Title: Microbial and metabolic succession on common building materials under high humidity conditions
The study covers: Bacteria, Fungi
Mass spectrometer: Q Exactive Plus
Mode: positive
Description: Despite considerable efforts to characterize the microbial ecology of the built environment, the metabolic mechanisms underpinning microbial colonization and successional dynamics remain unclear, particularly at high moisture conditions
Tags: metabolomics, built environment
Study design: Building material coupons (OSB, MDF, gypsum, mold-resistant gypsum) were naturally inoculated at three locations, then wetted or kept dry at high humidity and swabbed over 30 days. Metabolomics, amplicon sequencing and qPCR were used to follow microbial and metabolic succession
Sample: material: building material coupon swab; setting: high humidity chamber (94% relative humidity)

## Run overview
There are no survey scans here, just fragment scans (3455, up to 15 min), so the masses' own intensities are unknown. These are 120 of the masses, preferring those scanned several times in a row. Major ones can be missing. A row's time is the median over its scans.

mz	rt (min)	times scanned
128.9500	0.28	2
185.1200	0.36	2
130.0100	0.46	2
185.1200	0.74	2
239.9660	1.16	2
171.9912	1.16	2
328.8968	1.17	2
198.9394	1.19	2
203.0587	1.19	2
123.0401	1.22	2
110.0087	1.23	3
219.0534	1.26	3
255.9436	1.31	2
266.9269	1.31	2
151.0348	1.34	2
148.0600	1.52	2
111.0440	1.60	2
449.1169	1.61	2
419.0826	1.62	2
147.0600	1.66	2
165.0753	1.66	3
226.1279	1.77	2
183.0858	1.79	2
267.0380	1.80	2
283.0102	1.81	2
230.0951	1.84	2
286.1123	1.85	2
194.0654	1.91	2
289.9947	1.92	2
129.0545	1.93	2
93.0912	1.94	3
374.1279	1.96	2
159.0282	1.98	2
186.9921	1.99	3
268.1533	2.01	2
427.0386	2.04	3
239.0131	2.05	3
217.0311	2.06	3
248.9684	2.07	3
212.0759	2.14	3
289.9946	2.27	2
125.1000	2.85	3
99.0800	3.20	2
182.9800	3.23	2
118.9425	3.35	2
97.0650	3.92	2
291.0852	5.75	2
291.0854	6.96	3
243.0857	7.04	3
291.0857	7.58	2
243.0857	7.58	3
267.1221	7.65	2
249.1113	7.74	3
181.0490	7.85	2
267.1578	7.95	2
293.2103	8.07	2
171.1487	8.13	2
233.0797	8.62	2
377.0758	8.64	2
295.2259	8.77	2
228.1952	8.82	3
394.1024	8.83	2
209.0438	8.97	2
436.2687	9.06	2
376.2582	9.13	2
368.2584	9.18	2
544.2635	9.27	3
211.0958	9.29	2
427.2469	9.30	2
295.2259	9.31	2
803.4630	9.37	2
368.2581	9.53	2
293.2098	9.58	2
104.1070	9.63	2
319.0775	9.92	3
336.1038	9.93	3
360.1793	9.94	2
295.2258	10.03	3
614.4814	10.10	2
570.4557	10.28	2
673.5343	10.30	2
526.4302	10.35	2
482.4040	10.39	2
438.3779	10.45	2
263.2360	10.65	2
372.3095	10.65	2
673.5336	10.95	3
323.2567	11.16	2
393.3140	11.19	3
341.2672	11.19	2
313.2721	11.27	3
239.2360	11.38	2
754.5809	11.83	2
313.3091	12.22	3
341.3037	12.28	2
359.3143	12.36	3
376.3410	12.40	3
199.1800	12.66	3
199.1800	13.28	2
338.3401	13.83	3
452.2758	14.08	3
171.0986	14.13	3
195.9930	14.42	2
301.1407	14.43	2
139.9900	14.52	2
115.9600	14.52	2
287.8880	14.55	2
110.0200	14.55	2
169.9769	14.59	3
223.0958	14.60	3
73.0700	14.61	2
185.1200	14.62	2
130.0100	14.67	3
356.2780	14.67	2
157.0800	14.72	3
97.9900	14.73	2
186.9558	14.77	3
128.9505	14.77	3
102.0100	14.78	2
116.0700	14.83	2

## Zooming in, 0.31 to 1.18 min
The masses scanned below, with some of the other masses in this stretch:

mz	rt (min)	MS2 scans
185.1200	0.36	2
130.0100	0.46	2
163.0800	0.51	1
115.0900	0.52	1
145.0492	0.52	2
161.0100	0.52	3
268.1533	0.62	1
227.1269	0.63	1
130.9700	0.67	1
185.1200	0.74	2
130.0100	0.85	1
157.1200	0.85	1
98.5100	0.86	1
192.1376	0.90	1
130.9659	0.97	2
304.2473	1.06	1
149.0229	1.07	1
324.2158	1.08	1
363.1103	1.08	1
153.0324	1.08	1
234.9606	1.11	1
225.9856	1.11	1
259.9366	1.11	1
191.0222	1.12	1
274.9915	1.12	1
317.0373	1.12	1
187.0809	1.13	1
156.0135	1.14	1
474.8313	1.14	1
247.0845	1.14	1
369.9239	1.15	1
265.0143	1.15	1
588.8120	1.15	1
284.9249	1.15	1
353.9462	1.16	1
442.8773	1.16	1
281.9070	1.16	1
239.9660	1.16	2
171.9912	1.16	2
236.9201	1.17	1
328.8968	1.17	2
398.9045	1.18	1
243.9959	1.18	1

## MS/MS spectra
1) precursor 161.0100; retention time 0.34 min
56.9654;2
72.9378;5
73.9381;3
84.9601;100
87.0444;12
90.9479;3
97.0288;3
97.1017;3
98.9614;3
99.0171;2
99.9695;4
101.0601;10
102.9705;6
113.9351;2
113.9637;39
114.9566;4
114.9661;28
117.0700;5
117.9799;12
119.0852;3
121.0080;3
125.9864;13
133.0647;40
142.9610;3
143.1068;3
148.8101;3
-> Reads as inorganic or metal-containing ion. (p = 0.80)

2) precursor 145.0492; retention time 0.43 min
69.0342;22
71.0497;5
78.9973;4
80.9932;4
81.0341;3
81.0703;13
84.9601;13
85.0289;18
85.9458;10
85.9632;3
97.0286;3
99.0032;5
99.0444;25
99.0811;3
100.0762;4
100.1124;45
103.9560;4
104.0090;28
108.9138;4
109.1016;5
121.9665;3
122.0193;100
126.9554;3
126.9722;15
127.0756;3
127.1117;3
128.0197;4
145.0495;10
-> Ion formula C6H9O4+; adduct and structure open. Some main peaks are unassigned, so the spectrum may be mixed.

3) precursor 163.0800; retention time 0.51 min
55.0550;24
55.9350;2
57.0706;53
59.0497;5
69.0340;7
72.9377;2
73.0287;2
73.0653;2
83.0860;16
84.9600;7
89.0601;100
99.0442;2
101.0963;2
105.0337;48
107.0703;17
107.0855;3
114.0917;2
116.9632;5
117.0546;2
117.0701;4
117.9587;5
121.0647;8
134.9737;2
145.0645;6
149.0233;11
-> By mass alone: 89.0601 C4H9O2+, 83.0860 C6H11+, 59.0497 C3H7O+.

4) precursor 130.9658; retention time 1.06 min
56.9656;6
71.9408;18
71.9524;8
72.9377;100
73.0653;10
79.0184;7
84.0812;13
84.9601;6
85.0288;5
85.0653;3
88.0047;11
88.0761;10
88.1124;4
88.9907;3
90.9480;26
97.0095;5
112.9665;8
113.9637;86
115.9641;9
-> Reads as iron adduct ion (FeC2H5NO2+). A better scan would help confirm this. (p = 0.95)

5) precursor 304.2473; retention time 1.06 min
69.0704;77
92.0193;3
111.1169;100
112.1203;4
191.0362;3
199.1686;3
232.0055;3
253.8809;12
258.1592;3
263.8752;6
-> Likely 2,2,4-Trimethyl-1,3-pentadienol diisobutyrate, CC(C)C(=O)OCC(C)(C)C(OC(=O)C(C)C)C(C)C or a close isomer (C16H30O4, [M+NH4]+). (p = 0.81). Likely class: Carboxylic acids and derivatives.
Ranked candidates for C16H30O4 [M+NH4]+:
44% 2,2,4-Trimethyl-1,3-pentadienol diisobutyrate, CC(C)C(=O)OCC(C)(C)C(OC(=O)C(C)C)C(C)C
56% not listed
Peaks:
m/z 69.0704 C5H9+
m/z 111.1169 C8H15+

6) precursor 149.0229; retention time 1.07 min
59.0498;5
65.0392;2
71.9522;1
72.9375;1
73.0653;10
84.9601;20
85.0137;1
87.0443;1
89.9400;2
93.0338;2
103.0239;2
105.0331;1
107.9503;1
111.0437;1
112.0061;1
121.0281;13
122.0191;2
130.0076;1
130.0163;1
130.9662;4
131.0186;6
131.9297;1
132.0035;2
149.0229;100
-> Ion formula C8H5O3+; adduct and structure open. Possibly formed in the source.

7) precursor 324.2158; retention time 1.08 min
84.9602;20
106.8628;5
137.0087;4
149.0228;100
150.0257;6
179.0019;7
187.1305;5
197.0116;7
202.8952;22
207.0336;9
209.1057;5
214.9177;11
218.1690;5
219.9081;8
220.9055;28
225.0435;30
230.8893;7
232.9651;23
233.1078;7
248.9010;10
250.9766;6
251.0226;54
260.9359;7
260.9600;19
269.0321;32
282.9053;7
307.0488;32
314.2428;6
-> Ion C18H30NO4+, likely [M+NH4]+ of C18H26O4; structure open. Some main peaks are unassigned, so the spectrum may be mixed.

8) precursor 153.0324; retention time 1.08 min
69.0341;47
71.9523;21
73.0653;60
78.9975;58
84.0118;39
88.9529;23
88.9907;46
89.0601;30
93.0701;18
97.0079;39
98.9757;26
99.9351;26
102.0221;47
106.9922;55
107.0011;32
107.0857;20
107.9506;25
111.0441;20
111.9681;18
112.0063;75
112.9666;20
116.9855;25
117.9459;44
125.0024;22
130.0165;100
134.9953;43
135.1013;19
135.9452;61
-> Precursor loses C2H4 to 125.0024, HPO3 to 73.0653. By mass alone: 89.0601 C4H9O2+, 73.0653 C4H9O+.

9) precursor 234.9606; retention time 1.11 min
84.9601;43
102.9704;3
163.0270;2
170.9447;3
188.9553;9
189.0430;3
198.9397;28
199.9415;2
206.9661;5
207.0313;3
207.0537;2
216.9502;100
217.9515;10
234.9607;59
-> Reads as inorganic or metal-containing ion. (p = 0.80)

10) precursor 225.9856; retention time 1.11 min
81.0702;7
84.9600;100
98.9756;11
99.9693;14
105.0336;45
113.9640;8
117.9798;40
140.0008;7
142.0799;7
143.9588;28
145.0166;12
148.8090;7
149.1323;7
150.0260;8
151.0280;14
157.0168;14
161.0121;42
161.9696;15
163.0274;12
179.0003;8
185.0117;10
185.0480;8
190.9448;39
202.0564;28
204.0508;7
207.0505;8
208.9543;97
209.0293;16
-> Reads as iron adduct ion (FeC7H10N2OS+). (p = 0.78)

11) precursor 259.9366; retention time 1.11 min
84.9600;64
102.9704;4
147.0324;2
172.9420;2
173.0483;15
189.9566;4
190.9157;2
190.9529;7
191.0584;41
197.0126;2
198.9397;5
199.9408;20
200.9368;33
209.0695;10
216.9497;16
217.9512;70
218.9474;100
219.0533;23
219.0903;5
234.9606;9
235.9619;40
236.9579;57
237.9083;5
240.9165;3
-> Reads as inorganic or metal-containing ion. (p = 0.80)

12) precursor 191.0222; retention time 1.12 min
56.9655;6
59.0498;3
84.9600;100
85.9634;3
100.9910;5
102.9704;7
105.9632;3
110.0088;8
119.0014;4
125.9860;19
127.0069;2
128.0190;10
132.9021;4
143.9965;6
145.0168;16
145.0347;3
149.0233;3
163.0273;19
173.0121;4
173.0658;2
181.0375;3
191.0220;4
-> Reads as calcium adduct ion (CaC5H11O5+). (p = 0.63)

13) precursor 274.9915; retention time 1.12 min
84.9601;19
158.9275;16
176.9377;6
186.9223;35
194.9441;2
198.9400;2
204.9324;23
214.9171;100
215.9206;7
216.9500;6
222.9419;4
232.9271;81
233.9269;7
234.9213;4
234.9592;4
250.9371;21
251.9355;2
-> Reads as inorganic or metal-containing ion. (p = 0.80)

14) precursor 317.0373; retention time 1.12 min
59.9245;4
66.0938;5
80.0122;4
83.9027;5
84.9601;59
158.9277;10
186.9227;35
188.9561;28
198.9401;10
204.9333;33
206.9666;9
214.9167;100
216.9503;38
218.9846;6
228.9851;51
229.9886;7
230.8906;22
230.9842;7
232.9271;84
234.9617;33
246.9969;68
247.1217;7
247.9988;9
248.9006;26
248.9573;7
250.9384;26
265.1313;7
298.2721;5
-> Reads as inorganic or metal-containing ion. (p = 0.80)

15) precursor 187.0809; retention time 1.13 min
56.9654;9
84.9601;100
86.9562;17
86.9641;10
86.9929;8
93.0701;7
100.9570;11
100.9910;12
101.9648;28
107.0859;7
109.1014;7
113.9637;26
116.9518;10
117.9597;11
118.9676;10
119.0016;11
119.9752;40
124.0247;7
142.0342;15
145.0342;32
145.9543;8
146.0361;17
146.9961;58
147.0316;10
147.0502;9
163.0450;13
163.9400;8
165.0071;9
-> Precursor loses C3H6 to 145.0342. By mass alone: 107.0859 C8H11+, 93.0701 C7H9+.

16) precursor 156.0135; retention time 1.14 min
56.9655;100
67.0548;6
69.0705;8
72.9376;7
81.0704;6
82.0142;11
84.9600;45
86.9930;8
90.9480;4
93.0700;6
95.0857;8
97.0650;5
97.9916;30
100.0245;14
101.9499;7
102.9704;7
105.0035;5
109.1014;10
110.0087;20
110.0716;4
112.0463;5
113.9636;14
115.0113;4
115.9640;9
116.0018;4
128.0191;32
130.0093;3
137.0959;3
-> Reads as inorganic or metal-containing ion. A better scan would help confirm this. (p = 0.78)

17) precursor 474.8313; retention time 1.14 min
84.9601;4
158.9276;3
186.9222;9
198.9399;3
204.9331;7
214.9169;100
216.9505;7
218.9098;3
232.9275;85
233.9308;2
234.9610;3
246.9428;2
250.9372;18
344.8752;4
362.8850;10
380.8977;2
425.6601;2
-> Reads as inorganic or metal-containing ion. (p = 0.80)

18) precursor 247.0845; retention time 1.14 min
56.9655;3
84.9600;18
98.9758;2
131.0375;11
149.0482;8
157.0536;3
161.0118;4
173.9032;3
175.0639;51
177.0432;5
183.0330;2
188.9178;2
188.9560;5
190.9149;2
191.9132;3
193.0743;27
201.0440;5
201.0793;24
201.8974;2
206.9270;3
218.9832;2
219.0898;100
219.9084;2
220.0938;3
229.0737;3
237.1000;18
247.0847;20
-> Reads as calcium adduct ion (CaC9H19O5+). (p = 0.56)

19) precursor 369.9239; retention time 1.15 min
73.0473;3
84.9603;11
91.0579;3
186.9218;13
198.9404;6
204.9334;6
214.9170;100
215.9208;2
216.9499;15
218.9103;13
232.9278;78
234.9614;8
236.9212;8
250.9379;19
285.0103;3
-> Reads as inorganic or metal-containing ion. (p = 0.80)

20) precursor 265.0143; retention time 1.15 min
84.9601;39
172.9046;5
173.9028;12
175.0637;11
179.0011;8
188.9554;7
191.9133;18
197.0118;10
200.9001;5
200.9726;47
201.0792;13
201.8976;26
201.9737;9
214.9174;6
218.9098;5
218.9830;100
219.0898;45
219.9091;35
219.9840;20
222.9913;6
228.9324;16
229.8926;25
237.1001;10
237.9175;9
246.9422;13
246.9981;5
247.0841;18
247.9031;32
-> Reads as inorganic or metal-containing ion. (p = 0.80)

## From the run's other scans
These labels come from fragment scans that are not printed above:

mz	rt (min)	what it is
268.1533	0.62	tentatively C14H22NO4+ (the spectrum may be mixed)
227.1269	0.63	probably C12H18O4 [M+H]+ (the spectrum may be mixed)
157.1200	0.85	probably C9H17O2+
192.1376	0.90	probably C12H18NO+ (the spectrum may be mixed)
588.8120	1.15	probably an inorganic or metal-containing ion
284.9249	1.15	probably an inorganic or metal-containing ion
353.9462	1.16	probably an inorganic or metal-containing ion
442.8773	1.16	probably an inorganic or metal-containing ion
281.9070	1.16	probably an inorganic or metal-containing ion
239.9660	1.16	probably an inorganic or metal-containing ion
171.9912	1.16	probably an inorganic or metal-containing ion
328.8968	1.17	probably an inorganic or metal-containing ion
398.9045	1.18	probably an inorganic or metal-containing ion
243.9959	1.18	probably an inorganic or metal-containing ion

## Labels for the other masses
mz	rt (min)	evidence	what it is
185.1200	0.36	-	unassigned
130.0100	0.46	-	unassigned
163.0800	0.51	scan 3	unassigned
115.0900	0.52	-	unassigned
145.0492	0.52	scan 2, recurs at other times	probably C6H9O4+ (the spectrum may be mixed) (perhaps background, or a peak's tail)
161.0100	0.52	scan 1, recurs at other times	probably an inorganic or metal-containing ion (perhaps background, or a peak's tail)
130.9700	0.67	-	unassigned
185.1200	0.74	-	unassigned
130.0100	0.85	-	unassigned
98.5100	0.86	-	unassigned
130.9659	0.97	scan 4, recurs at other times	probably an iron adduct ion (perhaps background, or a peak's tail)
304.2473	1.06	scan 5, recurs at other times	likely 2,2,4-Trimethyl-1,3-pentadienol diisobutyrate or an isomer, C16H30O4 [M+NH4]+, usually a lab contaminant (perhaps background, or a peak's tail)
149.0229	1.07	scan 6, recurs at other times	probably C8H5O3+ (perhaps background, or a peak's tail)
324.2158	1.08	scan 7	probably C18H26O4 [M+NH4]+ (the spectrum may be mixed)
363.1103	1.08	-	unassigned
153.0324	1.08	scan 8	unassigned
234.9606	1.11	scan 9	probably an inorganic or metal-containing ion
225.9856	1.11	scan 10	probably an iron adduct ion
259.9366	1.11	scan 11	probably an inorganic or metal-containing ion
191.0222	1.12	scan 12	probably a calcium adduct ion
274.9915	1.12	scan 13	probably an inorganic or metal-containing ion
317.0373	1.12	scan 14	probably an inorganic or metal-containing ion
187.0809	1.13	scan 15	unassigned
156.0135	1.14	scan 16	probably an inorganic or metal-containing ion
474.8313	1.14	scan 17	probably an inorganic or metal-containing ion
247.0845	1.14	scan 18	probably a calcium adduct ion
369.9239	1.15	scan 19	probably an inorganic or metal-containing ion
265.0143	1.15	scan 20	probably an inorganic or metal-containing ion
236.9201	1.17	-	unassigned